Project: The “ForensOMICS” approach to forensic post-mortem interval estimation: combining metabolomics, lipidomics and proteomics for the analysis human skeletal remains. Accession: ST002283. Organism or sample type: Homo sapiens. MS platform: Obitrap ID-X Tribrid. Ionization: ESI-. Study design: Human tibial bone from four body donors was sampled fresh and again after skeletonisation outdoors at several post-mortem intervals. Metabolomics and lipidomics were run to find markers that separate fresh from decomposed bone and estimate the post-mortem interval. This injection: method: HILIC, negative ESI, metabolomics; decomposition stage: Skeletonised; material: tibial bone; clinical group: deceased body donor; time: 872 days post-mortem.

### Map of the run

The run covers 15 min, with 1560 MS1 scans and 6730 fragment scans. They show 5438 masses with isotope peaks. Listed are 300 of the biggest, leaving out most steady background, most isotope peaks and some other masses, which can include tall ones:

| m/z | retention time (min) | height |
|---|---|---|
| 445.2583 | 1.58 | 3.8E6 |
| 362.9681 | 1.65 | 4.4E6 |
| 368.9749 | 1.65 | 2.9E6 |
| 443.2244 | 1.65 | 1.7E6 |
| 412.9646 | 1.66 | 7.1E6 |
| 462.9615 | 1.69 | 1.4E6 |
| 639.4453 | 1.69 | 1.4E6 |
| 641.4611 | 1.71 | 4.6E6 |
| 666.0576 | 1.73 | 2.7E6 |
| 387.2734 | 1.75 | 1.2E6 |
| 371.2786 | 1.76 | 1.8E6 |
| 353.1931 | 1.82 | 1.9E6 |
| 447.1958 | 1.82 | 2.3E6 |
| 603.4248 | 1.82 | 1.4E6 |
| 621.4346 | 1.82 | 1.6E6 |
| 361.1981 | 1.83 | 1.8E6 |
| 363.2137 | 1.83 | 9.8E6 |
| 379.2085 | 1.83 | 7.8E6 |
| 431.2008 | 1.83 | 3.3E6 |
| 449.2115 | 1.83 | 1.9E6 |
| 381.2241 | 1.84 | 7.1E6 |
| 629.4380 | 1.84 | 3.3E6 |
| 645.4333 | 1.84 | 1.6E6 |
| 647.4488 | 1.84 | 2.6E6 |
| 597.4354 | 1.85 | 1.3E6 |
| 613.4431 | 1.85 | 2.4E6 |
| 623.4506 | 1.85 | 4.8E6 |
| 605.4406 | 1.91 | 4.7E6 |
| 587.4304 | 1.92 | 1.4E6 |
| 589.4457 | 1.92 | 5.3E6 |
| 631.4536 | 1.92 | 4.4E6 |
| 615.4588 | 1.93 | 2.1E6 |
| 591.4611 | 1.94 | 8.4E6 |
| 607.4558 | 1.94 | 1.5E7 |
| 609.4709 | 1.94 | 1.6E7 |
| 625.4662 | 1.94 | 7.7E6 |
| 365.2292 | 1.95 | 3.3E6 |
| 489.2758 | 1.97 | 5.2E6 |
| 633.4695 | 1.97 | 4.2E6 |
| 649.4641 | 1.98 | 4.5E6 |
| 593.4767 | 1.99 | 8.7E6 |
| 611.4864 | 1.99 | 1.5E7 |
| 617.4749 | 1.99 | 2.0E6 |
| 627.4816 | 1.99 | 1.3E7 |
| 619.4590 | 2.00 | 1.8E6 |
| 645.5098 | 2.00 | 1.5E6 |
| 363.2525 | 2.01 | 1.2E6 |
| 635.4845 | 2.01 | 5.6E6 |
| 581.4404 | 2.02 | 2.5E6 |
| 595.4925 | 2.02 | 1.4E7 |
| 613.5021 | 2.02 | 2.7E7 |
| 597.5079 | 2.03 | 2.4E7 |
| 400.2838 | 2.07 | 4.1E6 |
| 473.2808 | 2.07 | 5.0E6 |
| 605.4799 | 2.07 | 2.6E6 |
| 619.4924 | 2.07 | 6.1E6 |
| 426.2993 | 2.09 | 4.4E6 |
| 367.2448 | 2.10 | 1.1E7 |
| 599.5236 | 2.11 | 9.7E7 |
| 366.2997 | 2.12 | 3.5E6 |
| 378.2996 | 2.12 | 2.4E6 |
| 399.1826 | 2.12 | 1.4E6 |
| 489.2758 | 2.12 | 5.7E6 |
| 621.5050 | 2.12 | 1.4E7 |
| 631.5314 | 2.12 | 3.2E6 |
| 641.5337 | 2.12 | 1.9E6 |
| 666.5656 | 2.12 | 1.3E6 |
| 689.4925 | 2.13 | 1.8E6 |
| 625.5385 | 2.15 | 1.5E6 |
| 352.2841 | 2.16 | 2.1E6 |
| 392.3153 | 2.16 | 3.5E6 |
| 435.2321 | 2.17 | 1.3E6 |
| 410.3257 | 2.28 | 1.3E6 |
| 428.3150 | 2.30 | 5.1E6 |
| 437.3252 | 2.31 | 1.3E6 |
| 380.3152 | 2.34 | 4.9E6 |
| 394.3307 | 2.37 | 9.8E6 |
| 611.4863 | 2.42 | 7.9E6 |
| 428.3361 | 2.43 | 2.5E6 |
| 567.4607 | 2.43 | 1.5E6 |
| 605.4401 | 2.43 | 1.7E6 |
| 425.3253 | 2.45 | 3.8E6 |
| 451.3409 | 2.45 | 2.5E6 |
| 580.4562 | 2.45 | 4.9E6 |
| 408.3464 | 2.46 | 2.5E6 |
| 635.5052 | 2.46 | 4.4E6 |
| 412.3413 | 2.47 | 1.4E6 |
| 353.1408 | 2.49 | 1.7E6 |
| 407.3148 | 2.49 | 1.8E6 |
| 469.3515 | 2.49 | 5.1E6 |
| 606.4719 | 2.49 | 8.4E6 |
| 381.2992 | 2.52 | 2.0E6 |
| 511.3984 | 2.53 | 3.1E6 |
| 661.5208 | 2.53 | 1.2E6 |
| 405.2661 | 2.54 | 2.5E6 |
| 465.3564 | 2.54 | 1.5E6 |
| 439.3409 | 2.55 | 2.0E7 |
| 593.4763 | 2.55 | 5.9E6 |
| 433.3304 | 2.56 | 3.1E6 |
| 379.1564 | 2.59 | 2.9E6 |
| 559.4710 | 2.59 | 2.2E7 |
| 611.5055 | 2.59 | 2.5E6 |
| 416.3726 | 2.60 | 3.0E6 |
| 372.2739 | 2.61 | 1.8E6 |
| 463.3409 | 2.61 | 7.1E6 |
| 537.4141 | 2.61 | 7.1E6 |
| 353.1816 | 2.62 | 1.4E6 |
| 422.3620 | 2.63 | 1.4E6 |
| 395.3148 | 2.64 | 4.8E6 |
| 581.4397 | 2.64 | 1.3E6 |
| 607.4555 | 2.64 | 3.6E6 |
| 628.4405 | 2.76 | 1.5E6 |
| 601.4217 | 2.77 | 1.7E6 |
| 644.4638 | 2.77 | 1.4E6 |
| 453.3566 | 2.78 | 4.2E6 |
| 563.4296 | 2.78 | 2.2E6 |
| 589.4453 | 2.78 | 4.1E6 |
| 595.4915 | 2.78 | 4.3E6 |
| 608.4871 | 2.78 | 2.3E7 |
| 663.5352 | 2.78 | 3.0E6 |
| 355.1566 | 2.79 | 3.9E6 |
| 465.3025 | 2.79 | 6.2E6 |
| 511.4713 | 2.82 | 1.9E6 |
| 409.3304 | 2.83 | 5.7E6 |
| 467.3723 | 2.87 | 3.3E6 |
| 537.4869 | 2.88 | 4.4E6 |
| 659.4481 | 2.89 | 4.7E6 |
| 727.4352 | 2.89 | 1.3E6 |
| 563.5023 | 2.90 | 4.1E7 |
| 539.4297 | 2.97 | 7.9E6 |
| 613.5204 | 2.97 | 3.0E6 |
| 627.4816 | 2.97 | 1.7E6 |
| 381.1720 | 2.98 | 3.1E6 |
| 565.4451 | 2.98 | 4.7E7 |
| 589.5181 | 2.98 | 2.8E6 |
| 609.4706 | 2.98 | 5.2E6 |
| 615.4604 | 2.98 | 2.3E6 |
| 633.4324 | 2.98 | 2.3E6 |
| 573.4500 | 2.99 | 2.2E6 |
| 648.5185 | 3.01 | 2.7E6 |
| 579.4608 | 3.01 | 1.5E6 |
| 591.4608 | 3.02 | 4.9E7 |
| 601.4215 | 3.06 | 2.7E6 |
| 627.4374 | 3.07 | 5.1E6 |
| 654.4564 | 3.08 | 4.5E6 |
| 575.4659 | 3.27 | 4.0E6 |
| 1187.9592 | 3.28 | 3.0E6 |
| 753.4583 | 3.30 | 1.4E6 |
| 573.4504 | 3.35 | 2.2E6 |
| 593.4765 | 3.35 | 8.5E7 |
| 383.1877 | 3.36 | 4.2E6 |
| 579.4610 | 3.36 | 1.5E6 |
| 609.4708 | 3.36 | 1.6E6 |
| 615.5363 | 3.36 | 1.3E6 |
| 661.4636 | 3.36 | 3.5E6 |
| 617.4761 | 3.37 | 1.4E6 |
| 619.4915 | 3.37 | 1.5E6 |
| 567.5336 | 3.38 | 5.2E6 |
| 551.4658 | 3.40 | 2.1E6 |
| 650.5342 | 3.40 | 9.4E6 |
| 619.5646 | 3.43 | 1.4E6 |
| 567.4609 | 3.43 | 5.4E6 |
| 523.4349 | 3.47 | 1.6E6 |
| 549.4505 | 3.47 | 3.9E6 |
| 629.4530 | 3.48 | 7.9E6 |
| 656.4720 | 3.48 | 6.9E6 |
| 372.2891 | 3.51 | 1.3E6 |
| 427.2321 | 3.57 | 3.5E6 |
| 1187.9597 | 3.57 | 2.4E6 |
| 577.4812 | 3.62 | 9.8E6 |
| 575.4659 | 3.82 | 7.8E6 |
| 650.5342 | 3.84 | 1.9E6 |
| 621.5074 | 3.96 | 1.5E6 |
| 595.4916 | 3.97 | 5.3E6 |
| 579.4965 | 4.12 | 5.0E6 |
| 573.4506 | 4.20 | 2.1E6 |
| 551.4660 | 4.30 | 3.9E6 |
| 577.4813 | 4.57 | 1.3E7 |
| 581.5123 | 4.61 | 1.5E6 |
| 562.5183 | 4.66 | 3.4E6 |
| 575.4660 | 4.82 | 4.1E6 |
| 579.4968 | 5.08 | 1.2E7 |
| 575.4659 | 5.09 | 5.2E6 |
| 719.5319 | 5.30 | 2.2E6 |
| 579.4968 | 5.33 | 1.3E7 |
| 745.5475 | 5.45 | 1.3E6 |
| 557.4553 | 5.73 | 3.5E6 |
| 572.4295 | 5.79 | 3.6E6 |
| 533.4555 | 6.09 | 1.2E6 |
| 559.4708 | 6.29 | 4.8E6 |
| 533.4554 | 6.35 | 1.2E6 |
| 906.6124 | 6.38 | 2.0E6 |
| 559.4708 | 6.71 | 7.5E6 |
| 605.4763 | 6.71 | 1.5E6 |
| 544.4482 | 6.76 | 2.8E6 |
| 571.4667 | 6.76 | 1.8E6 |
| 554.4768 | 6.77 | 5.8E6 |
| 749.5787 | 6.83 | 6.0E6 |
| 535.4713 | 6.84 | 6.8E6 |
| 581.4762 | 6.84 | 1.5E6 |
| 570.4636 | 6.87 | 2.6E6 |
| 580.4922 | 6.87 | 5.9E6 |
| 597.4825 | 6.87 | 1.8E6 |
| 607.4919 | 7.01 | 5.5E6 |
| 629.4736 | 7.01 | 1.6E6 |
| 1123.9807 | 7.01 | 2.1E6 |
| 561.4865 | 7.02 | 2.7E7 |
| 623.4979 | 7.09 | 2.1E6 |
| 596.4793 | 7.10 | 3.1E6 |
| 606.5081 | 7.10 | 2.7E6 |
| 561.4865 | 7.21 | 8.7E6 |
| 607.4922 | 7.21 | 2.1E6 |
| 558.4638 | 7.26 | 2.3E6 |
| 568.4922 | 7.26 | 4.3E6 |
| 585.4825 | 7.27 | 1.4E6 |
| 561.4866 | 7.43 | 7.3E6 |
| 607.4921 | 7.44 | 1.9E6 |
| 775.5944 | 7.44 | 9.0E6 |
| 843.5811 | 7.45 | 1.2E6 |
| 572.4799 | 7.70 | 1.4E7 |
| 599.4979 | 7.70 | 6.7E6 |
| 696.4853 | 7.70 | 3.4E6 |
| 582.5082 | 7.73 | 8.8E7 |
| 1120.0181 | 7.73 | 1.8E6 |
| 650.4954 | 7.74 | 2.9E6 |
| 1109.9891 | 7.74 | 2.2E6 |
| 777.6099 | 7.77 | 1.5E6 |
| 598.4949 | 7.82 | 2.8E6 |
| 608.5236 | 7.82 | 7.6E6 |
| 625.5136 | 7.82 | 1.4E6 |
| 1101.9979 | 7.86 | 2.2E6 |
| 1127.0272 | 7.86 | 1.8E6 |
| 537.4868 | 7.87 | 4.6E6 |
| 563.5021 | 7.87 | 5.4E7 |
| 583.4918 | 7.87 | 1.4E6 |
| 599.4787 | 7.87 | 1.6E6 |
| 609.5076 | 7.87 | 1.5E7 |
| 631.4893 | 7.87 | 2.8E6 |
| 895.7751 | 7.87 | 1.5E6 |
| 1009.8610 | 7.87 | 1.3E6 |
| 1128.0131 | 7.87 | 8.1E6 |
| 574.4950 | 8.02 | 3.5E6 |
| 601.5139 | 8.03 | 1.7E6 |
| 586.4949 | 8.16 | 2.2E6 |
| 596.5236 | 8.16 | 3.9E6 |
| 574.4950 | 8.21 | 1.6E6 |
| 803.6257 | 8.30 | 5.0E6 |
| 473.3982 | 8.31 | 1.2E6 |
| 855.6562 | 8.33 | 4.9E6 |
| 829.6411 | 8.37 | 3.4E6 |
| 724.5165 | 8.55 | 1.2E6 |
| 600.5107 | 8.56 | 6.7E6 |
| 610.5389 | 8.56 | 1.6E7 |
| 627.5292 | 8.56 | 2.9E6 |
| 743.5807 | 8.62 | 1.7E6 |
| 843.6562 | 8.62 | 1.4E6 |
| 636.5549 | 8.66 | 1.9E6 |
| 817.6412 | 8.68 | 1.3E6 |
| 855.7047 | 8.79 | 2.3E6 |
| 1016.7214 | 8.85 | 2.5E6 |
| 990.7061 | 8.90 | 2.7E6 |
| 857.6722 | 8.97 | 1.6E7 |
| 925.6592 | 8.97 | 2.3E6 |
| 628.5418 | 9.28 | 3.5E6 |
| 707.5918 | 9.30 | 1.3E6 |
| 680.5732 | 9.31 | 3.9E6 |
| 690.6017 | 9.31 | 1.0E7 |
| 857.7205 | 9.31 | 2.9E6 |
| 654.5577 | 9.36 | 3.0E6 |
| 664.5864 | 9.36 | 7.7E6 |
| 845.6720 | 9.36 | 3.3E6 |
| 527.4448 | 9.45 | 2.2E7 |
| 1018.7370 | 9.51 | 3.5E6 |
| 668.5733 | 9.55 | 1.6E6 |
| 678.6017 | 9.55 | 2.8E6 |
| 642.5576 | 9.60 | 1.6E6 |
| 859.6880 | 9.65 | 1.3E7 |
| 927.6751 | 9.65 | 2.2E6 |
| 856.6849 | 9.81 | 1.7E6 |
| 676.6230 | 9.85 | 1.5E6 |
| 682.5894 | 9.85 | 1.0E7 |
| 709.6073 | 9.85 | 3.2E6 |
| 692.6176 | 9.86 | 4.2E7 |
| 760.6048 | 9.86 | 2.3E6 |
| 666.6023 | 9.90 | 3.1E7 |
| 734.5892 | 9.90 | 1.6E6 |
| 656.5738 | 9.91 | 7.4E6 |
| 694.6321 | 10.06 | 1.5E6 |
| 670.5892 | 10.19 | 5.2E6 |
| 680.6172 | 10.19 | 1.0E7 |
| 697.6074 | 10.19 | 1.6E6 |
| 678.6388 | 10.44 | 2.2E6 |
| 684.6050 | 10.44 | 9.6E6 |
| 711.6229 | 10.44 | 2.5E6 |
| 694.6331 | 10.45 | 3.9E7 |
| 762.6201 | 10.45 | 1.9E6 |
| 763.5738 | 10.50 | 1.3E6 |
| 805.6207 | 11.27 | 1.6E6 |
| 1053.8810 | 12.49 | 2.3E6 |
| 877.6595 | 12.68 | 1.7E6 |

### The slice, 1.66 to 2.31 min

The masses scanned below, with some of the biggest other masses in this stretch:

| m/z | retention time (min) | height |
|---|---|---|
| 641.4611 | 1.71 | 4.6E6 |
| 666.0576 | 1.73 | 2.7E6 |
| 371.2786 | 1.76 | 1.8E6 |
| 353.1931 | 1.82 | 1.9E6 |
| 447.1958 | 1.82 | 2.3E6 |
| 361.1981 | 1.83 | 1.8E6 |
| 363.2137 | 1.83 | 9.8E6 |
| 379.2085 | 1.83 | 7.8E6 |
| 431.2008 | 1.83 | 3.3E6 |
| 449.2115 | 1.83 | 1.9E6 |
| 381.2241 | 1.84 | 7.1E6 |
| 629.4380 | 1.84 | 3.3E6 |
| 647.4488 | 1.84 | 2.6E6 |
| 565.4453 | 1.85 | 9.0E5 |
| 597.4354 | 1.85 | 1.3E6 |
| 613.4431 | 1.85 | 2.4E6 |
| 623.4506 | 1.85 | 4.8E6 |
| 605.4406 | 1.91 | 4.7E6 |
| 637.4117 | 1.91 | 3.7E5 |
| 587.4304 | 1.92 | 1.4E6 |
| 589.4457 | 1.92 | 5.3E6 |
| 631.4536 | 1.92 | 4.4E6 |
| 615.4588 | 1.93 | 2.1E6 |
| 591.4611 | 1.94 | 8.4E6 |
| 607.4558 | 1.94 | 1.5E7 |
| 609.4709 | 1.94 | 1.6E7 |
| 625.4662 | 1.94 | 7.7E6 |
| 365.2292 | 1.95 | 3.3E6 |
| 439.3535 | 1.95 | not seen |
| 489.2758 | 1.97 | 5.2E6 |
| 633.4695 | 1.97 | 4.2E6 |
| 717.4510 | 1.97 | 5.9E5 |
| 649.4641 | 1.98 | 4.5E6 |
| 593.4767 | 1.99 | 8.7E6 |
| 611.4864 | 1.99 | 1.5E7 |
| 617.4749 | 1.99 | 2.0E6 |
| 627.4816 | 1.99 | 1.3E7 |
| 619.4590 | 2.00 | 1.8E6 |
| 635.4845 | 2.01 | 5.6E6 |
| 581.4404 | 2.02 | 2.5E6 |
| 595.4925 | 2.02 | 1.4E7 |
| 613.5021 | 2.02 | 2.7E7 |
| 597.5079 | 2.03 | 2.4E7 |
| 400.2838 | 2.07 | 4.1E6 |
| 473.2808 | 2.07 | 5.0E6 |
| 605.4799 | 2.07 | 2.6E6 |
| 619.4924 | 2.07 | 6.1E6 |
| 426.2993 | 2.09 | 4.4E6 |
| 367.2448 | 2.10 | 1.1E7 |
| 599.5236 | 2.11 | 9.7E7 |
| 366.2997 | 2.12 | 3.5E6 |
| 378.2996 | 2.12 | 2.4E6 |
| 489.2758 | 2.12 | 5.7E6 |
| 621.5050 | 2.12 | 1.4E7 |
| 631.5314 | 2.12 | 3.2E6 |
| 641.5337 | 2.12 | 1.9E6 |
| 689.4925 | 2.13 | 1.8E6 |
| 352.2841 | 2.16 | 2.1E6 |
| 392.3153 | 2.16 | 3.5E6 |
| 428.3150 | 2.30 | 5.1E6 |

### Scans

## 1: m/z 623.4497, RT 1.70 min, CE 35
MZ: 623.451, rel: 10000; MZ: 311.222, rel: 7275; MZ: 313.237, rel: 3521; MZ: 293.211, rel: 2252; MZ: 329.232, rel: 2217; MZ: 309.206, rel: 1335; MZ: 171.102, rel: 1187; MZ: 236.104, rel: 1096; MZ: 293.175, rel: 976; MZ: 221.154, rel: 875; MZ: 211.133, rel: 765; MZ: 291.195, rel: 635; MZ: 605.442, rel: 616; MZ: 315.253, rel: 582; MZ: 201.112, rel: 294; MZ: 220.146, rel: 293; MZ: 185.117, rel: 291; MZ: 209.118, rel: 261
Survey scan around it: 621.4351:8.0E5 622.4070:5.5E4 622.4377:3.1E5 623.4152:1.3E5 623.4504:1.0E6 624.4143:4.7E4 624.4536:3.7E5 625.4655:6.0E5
Ion formula probably C36H63O8-. Estimated probability 0.84.
Peak assignments: m/z 171.102 C9H15O3-; m/z 201.112 C10H17O4-; m/z 211.133 C12H19O3-; m/z 221.154 C14H21O2-; m/z 291.195 C18H27O3-; m/z 293.175 C17H25O4-; m/z 293.211 C18H29O3-; m/z 309.206 C18H29O4-; m/z 311.222 C18H31O4-; m/z 313.237 C18H33O4-; m/z 315.253 C18H35O4-; m/z 329.232 C18H33O5-; m/z 605.442 C36H61O7- (loss of H2O); m/z 623.451 C36H63O8- precursor

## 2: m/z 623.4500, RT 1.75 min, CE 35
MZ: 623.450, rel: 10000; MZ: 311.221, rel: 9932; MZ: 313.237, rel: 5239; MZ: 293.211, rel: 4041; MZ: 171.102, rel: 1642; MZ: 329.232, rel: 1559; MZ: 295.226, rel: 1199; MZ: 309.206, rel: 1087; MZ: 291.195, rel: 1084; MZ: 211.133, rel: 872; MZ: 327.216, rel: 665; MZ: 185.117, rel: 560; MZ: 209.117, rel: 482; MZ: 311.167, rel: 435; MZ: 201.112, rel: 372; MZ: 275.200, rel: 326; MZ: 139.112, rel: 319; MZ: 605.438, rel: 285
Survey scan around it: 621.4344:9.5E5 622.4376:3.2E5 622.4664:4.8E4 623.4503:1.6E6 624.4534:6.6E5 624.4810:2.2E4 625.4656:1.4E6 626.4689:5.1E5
Ion formula probably C36H63O8-. Estimated probability 0.84.
Peak assignments: m/z 171.102 C9H15O3-; m/z 185.117 C10H17O3-; m/z 209.117 C12H17O3-; m/z 211.133 C12H19O3-; m/z 291.195 C18H27O3-; m/z 293.211 C18H29O3-; m/z 295.226 C18H31O3-; m/z 309.206 C18H29O4-; m/z 311.167 C13H27O8-; m/z 311.221 C18H31O4-; m/z 313.237 C18H33O4-; m/z 327.216 C18H31O5-; m/z 329.232 C18H33O5-; m/z 623.450 C36H63O8- precursor

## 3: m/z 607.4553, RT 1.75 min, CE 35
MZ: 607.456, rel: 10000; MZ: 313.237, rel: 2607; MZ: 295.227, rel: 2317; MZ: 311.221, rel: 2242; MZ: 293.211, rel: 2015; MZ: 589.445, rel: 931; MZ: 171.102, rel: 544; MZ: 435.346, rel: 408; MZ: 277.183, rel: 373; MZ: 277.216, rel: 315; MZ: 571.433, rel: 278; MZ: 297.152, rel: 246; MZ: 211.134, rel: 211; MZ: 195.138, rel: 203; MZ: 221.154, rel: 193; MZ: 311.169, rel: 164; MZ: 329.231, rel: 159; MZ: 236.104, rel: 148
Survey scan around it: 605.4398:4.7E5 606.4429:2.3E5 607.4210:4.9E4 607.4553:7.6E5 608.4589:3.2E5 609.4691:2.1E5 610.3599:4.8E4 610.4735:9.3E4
Ion formula C36H63O7-; adduct and structure open. Estimated probability 0.96.
Peak assignments: m/z 171.102 C9H15O3-; m/z 195.138 C12H19O2-; m/z 211.134 C12H19O3-; m/z 221.154 C14H21O2-; m/z 277.216 C18H29O2-; m/z 293.211 C18H29O3-; m/z 295.227 C18H31O3-; m/z 311.221 C18H31O4-; m/z 313.237 C18H33O4-; m/z 329.231 C18H33O5-; m/z 435.346 C27H47O4- (loss of C9H16O3); m/z 571.433 C36H59O5- (loss of 2 H2O); m/z 589.445 C36H61O6- (loss of H2O); m/z 607.456 C36H63O7- precursor

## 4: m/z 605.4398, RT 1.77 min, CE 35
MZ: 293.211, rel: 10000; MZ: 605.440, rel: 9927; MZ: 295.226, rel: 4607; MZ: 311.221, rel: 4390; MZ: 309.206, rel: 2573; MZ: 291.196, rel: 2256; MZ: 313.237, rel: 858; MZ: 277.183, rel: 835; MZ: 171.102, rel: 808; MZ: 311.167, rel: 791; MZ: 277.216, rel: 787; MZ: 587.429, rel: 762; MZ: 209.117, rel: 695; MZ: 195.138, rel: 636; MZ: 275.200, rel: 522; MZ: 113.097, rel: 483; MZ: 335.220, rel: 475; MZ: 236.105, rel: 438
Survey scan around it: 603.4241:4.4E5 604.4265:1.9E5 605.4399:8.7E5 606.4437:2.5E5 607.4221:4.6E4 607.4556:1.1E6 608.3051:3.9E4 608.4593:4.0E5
Appears at about the same time as scan 1, and the two masses fit one molecule, C36H64O8, as [M-H]- there and [M-H-H2O]- here. That would make the ion C36H61O7-.
Peak assignments: m/z 113.097 C7H13O-; m/z 171.102 C9H15O3-; m/z 195.138 C12H19O2-; m/z 209.117 C12H17O3-; m/z 275.200 C18H27O2-; m/z 277.216 C18H29O2-; m/z 291.196 C18H27O3-; m/z 293.211 C18H29O3-; m/z 295.226 C18H31O3-; m/z 309.206 C18H29O4-; m/z 311.221 C18H31O4-; m/z 313.237 C18H33O4-; m/z 335.220 C20H31O4-; m/z 587.429 C36H59O6- (loss of H2O); m/z 605.440 C36H61O7- precursor

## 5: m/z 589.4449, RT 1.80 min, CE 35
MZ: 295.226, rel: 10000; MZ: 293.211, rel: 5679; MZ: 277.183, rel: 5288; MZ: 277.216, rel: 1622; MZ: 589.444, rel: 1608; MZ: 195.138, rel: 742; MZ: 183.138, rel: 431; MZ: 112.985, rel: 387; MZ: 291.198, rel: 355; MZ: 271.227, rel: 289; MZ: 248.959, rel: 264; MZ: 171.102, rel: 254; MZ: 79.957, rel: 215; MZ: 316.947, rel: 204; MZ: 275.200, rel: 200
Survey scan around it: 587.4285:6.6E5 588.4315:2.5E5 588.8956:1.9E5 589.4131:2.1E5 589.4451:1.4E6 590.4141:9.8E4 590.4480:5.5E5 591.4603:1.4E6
Appears at about the same time as scan 3, and together they fit one molecule, C36H64O7, as [M-H]- there and [M-H-H2O]- here. The ion is then C36H61O6-.
Peak assignments: m/z 183.138 C11H19O2-; m/z 195.138 C12H19O2-; m/z 277.216 C18H29O2-; m/z 293.211 C18H29O3-; m/z 295.226 C18H31O3-; m/z 589.444 C36H61O6- precursor

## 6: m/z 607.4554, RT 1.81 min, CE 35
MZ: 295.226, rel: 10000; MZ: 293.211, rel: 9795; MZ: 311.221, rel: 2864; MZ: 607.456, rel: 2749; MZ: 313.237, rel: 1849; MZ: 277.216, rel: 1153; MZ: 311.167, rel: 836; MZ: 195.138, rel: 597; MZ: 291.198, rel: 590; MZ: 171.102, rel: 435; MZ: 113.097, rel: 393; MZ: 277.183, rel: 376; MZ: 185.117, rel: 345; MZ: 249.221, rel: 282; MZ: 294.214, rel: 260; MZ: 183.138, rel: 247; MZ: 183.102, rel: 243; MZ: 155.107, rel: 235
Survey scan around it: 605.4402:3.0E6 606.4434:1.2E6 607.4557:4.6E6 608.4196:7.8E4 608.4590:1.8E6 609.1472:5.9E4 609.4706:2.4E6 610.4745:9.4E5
Ion formula C36H63O7-; adduct and structure open. Estimated probability 0.96.
Peak assignments: m/z 171.102 C9H15O3-; m/z 195.138 C12H19O2-; m/z 277.216 C18H29O2-; m/z 291.198 C18H27O3-; m/z 293.211 C18H29O3-; m/z 295.226 C18H31O3-; m/z 311.221 C18H31O4-; m/z 313.237 C18H33O4-; m/z 607.456 C36H63O7- precursor

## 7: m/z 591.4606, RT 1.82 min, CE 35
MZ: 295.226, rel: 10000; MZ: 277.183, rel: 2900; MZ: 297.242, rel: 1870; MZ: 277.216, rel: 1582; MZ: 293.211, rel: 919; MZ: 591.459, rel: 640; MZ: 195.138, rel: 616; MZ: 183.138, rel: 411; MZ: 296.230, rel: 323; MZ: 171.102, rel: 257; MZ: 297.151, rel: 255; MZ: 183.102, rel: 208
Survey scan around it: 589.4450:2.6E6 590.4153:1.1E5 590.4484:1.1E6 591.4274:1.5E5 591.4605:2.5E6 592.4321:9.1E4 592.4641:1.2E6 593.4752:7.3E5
Ion formula C36H63O6-; adduct and structure open. Estimated probability 0.96.
Peak assignments: m/z 183.138 C11H19O2-; m/z 195.138 C12H19O2-; m/z 277.216 C18H29O2-; m/z 293.211 C18H29O3-; m/z 295.226 C18H31O3-; m/z 297.242 C18H33O3-; m/z 591.459 C36H63O6- precursor

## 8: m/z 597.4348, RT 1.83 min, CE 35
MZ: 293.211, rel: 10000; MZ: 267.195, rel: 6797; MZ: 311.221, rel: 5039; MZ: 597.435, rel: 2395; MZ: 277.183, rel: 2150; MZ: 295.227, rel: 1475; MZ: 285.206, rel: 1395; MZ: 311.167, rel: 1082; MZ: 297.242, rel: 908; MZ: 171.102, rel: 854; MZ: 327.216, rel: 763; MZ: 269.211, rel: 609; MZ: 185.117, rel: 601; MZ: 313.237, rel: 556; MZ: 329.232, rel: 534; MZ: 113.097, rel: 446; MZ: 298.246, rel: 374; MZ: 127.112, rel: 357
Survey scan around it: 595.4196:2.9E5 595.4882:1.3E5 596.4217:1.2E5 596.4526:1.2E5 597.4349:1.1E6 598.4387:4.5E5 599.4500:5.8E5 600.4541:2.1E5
Ion formula probably C34H61O8-. Estimated probability 0.82.
Peak assignments: m/z 113.097 C7H13O-; m/z 171.102 C9H15O3-; m/z 185.117 C10H17O3-; m/z 267.195 C16H27O3-; m/z 269.211 C16H29O3-; m/z 285.206 C16H29O4-; m/z 293.211 C18H29O3-; m/z 295.227 C18H31O3-; m/z 297.242 C18H33O3-; m/z 311.167 C13H27O8-; m/z 311.221 C18H31O4-; m/z 313.237 C18H33O4-; m/z 327.216 C18H31O5-; m/z 329.232 C18H33O5-; m/z 597.435 C34H61O8- precursor

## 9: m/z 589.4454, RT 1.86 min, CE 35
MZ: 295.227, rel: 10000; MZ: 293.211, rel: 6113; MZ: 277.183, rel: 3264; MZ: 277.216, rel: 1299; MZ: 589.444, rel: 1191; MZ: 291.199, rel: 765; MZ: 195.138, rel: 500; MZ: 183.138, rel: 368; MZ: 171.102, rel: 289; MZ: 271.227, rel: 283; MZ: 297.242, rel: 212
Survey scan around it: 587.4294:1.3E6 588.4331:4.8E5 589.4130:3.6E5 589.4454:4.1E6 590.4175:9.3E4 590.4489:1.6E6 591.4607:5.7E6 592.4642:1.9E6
Appears at about the same time as scan 3, and the two masses fit one molecule, C36H64O7, as [M-H]- there and [M-H-H2O]- here. The ion is then C36H61O6-.
Peak assignments: m/z 195.138 C12H19O2-; m/z 277.216 C18H29O2-; m/z 293.211 C18H29O3-; m/z 295.227 C18H31O3-; m/z 589.444 C36H61O6- precursor

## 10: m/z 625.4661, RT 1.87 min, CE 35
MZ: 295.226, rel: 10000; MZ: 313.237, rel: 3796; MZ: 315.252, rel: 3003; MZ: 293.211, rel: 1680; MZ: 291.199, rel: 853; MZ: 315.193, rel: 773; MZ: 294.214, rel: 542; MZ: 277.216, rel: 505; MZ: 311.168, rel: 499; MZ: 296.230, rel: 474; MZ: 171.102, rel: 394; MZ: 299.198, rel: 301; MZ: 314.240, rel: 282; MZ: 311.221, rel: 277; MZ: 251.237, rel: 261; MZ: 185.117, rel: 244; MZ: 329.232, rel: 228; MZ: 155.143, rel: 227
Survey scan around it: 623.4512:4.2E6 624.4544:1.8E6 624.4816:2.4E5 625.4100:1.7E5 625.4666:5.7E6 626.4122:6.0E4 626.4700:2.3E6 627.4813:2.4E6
Ion formula C36H65O8-; adduct and structure open. This ion alone may not settle the call. Estimated probability 0.93.
Peak assignments: m/z 277.216 C18H29O2-; m/z 293.211 C18H29O3-; m/z 295.226 C18H31O3-; m/z 311.168 C13H27O8-; m/z 313.237 C18H33O4-; m/z 315.193 C20H27O3-; m/z 315.252 C18H35O4-

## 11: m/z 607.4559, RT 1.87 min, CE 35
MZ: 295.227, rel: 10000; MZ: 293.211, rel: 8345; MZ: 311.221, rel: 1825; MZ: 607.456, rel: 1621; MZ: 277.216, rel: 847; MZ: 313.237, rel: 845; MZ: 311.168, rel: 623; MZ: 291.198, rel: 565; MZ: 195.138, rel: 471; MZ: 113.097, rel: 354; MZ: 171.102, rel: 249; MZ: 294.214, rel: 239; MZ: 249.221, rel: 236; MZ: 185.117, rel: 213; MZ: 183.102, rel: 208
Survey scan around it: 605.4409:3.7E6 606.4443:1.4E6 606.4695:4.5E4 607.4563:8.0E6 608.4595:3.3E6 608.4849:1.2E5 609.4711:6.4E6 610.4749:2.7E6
C36H63O7-; most likely C36H64O7 as [M-H]-. No structure assigned. Estimated probability 0.90.
Peak assignments: m/z 195.138 C12H19O2-; m/z 277.216 C18H29O2-; m/z 293.211 C18H29O3-; m/z 295.227 C18H31O3-; m/z 311.221 C18H31O4-; m/z 313.237 C18H33O4-; m/z 607.456 C36H63O7- precursor

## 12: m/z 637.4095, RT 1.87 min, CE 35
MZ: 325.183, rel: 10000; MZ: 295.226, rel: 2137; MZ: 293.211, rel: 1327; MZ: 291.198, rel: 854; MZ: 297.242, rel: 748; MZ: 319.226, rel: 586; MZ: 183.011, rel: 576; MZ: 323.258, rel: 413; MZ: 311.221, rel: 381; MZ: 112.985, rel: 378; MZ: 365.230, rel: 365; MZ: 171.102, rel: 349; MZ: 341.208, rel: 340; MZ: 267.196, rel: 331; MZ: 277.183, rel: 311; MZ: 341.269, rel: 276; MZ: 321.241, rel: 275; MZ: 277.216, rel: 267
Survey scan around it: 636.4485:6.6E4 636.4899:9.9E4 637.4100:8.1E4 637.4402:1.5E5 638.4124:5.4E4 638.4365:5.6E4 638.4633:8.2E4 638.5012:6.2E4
Ranked ion formulas (unconfirmed): C39H57O7-, score 0.62. The first would be C39H58O7 as [M-H]-. Under C39H57O7-: fragments: 325.183 C21H25O3-, 323.258 C20H35O3-, 319.226 C20H31O3-, 297.242 C18H33O3-, 295.226 C18H31O3-, 293.211 C18H29O3-, 291.198 C18H27O3-. The spectrum may be mixed.

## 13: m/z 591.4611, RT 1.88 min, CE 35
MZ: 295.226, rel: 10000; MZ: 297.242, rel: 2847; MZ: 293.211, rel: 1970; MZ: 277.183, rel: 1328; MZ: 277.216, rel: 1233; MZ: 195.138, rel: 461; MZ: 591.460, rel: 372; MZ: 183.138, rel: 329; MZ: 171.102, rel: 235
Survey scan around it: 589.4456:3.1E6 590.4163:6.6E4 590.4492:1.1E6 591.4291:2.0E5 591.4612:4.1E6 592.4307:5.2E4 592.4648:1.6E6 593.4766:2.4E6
Ion formula C36H63O6-; adduct and structure open. Estimated probability 0.96.
Peak assignments: m/z 195.138 C12H19O2-; m/z 277.216 C18H29O2-; m/z 293.211 C18H29O3-; m/z 295.226 C18H31O3-; m/z 297.242 C18H33O3-; m/z 591.460 C36H63O6- precursor

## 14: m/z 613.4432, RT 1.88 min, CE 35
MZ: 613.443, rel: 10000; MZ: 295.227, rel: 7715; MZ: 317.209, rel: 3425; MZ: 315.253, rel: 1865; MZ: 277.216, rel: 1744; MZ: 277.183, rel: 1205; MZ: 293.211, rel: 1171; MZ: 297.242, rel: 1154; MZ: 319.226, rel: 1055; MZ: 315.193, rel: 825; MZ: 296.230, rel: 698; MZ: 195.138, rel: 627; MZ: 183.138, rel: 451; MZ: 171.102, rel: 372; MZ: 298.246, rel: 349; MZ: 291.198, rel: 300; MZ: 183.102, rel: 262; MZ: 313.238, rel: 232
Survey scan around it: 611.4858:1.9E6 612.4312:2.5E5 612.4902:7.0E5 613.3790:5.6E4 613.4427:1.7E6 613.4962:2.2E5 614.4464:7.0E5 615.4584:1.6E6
Ion formula C36H62NaO6-; adduct and structure open. This ion alone may not settle the call. Estimated probability 0.95.
Peak assignments: m/z 171.102 C9H15O3-; m/z 183.138 C11H19O2-; m/z 195.138 C12H19O2-; m/z 315.253 C18H35O4-; m/z 613.443 C36H62NaO6- precursor

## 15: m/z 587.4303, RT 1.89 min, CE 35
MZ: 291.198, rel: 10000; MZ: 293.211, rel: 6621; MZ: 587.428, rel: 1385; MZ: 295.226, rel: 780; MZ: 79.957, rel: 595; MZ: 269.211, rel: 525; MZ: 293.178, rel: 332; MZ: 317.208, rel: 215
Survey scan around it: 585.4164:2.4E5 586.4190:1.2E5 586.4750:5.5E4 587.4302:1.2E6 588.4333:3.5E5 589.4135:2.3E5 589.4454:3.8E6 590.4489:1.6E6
Ion formula probably C34H60NaO6-. This ion alone may not settle the call.

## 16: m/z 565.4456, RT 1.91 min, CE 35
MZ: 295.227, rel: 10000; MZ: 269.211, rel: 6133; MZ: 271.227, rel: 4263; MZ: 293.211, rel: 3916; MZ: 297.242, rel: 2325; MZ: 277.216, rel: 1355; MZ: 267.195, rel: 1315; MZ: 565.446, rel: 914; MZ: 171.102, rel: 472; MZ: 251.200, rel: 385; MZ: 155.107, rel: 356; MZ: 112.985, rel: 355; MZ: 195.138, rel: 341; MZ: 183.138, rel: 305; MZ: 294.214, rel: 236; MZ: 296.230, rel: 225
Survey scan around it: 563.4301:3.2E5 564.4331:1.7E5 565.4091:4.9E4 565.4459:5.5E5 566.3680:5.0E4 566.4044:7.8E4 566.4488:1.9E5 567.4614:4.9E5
Ion formula probably C34H61O6-. Estimated probability 0.81.
Peak assignments: m/z 171.102 C9H15O3-; m/z 267.195 C16H27O3-; m/z 269.211 C16H29O3-; m/z 271.227 C16H31O3-; m/z 277.216 C18H29O2-; m/z 293.211 C18H29O3-; m/z 295.227 C18H31O3-; m/z 297.242 C18H33O3-; m/z 565.446 C34H61O6- precursor

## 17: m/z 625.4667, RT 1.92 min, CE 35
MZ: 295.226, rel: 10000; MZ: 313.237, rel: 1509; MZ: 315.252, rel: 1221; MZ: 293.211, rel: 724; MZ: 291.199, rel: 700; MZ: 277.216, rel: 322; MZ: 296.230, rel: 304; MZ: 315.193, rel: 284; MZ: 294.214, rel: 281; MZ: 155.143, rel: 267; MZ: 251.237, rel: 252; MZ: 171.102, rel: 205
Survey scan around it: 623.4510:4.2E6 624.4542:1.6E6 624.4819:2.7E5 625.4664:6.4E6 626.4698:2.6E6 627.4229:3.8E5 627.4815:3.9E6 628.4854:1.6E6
Ion formula probably C36H65O8-. This ion alone may not settle the call. Estimated probability 0.78.
Peak assignments: m/z 293.211 C18H29O3-; m/z 295.226 C18H31O3-; m/z 313.237 C18H33O4-; m/z 315.252 C18H35O4-

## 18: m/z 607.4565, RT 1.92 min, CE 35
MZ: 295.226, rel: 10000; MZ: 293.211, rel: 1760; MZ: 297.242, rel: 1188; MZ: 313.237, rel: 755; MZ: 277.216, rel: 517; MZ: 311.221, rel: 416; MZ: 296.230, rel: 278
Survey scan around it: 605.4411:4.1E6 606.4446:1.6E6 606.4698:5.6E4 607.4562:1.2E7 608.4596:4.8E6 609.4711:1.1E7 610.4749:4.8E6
C36H63O7-; most likely C36H64O7 as [M-H]-. No structure assigned. Estimated probability 0.87.
Peak assignments: m/z 277.216 C18H29O2-; m/z 293.211 C18H29O3-; m/z 295.226 C18H31O3-; m/z 297.242 C18H33O3-; m/z 311.221 C18H31O4-; m/z 313.237 C18H33O4-

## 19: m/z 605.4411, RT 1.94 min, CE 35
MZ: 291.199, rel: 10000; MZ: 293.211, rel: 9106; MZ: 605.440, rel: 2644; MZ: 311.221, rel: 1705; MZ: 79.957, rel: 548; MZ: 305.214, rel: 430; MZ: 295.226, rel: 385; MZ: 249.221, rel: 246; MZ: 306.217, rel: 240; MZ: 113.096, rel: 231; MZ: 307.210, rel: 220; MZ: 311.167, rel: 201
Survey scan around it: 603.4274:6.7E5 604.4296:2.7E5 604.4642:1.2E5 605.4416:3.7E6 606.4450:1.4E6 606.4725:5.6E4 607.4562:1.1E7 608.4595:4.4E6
This mass peaks at the same time as that of scan 1, and the two masses fit one molecule, C36H64O8, as [M-H]- there and [M-H-H2O]- here. That would make the ion C36H61O7-.
Peak assignments: m/z 293.211 C18H29O3-; m/z 305.214 C19H29O3-; m/z 311.221 C18H31O4-; m/z 605.440 C36H61O7- precursor

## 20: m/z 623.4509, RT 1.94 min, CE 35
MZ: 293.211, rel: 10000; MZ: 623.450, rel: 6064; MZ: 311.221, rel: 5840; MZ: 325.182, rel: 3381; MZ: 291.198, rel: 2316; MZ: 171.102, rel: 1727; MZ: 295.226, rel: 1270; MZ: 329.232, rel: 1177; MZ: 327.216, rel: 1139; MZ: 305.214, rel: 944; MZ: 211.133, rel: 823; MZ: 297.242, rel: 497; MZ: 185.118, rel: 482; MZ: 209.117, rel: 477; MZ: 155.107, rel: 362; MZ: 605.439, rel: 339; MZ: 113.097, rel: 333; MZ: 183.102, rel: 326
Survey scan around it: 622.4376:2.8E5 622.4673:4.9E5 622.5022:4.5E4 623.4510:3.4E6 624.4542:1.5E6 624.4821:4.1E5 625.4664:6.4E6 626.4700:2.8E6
Ion formula probably C36H63O8-. This scan alone may not settle the call. Estimated probability 0.82.
Peak assignments: m/z 171.102 C9H15O3-; m/z 185.118 C10H17O3-; m/z 209.117 C12H17O3-; m/z 211.133 C12H19O3-; m/z 291.198 C18H27O3-; m/z 293.211 C18H29O3-; m/z 295.226 C18H31O3-; m/z 297.242 C18H33O3-; m/z 311.221 C18H31O4-; m/z 327.216 C18H31O5-; m/z 329.232 C18H33O5-; m/z 623.450 C36H63O8- precursor

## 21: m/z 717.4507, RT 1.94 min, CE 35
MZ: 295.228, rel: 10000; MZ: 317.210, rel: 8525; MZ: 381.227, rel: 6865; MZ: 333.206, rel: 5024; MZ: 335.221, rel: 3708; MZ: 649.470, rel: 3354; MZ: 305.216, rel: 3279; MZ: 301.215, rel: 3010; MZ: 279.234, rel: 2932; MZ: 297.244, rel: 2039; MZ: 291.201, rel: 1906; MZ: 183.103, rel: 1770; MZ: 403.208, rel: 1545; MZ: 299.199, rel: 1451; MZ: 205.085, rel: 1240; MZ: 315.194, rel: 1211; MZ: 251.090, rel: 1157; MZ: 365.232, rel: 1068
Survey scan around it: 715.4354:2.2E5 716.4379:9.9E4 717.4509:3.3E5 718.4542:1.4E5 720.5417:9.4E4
Ranked ion formulas (unconfirmed): C36H65N2O12-, score 0.08.

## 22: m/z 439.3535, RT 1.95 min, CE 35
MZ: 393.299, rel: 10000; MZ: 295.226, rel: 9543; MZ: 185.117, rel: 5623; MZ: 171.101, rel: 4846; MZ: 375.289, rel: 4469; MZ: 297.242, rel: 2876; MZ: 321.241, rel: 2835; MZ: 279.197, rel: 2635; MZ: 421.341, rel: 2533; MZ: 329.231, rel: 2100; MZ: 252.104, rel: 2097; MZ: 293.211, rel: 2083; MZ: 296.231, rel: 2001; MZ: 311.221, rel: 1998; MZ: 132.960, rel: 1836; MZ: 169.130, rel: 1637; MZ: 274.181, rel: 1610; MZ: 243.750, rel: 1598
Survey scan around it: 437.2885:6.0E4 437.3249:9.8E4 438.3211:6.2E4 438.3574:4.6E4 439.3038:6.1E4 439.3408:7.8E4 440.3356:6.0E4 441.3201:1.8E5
Mass differences fit H2O to 421.341. Ranked ion formulas (unconfirmed): C25H47N2O4-, score 0.87. The first would be C25H48N2O4 as [M-H]-. Under C25H47N2O4-: assigned ions: 421.341 C25H45N2O3-, 393.299 C24H41O4-, 375.289 C24H39O3-, 321.241 C20H33O3-, 311.221 C18H31O4-, 297.242 C18H33O3-, 295.226 C18H31O3-, 293.211 C18H29O3-, 279.197 C17H27O3-, 185.117 C10H17O3-, 171.101 C9H15O3-.

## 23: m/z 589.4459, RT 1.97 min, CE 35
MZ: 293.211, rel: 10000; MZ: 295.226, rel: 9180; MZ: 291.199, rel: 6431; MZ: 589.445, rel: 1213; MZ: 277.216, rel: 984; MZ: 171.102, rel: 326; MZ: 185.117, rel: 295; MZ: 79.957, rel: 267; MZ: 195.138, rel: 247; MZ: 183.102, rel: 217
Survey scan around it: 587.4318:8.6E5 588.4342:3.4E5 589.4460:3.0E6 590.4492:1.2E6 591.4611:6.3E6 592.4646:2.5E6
Appears at about the same time as scan 11, and the two masses fit one molecule, C36H64O7, as [M-H]- there and [M-H-H2O]- here. That would make the ion C36H61O6-.
Peak assignments: m/z 277.216 C18H29O2-; m/z 293.211 C18H29O3-; m/z 295.226 C18H31O3-; m/z 589.445 C36H61O6- precursor

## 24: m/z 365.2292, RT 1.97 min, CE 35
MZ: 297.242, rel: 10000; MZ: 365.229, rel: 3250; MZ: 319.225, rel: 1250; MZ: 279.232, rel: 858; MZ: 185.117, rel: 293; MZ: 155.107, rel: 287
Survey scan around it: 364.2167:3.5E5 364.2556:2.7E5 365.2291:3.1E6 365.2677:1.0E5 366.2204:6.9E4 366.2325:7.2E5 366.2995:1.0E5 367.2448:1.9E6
Mass differences fit CH2O2 to 319.225. Ranked ion formulas (unconfirmed): C21H33O5-, score 0.64. Under C21H33O5-: peaks explained: 319.225 C20H31O3-, 279.232 C18H31O2-.

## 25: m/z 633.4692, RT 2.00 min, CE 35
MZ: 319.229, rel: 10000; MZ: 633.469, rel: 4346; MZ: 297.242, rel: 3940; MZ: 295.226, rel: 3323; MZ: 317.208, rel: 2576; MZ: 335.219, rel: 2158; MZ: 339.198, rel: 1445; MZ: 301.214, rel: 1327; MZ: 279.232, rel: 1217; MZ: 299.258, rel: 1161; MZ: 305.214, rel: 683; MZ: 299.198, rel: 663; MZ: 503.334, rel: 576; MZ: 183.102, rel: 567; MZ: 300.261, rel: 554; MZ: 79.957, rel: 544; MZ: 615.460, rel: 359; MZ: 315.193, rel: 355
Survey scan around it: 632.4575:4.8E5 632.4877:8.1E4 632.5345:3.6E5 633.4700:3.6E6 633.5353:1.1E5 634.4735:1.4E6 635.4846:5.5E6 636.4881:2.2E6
Ranked ion formulas (unconfirmed): C33H65N2O9-, score 0.32.

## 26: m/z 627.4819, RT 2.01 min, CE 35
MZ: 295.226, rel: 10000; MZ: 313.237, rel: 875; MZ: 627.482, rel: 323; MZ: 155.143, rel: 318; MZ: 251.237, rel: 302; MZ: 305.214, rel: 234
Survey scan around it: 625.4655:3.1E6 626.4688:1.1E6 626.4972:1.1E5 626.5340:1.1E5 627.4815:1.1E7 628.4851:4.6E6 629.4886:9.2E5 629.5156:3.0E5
Ranked ion formulas (unconfirmed): C36H67O8-, score 0.89; C37H63N4O4-, score 0.08. The first would be C36H68O8 as [M-H]-. Under C36H67O8-: peaks explained: 313.237 C18H33O4-, 295.226 C18H31O3-.

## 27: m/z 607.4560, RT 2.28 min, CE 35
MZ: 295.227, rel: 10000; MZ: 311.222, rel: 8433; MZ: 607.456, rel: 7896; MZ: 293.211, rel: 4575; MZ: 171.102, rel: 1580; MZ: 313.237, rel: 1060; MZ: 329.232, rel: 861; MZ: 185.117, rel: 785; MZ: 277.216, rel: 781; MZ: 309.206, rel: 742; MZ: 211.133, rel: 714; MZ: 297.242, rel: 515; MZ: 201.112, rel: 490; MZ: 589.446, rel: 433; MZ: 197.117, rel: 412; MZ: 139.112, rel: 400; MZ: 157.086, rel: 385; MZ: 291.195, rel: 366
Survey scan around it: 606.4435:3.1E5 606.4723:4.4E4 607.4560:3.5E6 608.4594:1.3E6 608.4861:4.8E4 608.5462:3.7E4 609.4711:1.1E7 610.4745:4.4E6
Ion formula C36H63O7-; adduct and structure open. Estimated probability 0.96.
Peak assignments: m/z 171.102 C9H15O3-; m/z 185.117 C10H17O3-; m/z 197.117 C11H17O3-; m/z 201.112 C10H17O4-; m/z 211.133 C12H19O3-; m/z 277.216 C18H29O2-; m/z 293.211 C18H29O3-; m/z 295.227 C18H31O3-; m/z 297.242 C18H33O3-; m/z 309.206 C18H29O4-; m/z 311.222 C18H31O4-; m/z 313.237 C18H33O4-; m/z 329.232 C18H33O5-; m/z 589.446 C36H61O6- (loss of H2O); m/z 607.456 C36H63O7- precursor

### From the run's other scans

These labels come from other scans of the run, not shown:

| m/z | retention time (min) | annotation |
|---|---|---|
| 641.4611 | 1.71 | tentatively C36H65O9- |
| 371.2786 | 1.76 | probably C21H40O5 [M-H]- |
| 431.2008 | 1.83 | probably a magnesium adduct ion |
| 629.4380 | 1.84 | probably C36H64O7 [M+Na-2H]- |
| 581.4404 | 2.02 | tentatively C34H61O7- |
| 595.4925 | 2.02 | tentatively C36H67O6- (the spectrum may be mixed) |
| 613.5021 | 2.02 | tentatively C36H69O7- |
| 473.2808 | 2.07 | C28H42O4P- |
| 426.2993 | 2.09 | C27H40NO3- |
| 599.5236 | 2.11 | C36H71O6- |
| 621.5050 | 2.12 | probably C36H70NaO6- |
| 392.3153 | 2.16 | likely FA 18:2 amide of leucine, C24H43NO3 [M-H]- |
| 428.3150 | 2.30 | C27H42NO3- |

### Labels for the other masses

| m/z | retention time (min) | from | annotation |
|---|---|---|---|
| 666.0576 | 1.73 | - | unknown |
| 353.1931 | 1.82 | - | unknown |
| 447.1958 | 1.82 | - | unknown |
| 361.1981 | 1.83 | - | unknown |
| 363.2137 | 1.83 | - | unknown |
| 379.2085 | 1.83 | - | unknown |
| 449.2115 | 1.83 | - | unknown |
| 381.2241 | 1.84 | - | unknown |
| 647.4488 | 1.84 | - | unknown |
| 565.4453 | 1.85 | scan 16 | tentatively C34H61O6- |
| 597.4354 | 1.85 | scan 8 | tentatively C34H61O8- |
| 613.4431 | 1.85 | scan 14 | probably C36H62NaO6- |
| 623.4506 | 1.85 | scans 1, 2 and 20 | tentatively C36H63O8- |
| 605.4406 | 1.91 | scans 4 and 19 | tentatively C36H61O7- |
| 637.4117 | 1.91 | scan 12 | unknown |
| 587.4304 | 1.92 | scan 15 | tentatively C34H60NaO6- |
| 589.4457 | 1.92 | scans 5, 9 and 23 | probably C36H61O6- |
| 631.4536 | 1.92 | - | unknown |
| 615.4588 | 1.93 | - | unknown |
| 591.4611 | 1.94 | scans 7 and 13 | C36H63O6- |
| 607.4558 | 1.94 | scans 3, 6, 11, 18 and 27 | probably C36H64O7 [M-H]- |
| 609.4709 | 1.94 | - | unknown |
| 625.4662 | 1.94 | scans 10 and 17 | probably C36H65O8- |
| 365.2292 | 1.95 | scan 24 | unknown |
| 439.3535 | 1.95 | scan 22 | unknown |
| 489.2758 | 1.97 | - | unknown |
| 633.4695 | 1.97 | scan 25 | unknown |
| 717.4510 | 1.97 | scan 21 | unknown |
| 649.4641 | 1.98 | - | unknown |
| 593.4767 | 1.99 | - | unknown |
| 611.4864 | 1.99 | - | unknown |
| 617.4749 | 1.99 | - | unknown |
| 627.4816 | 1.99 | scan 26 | unknown |
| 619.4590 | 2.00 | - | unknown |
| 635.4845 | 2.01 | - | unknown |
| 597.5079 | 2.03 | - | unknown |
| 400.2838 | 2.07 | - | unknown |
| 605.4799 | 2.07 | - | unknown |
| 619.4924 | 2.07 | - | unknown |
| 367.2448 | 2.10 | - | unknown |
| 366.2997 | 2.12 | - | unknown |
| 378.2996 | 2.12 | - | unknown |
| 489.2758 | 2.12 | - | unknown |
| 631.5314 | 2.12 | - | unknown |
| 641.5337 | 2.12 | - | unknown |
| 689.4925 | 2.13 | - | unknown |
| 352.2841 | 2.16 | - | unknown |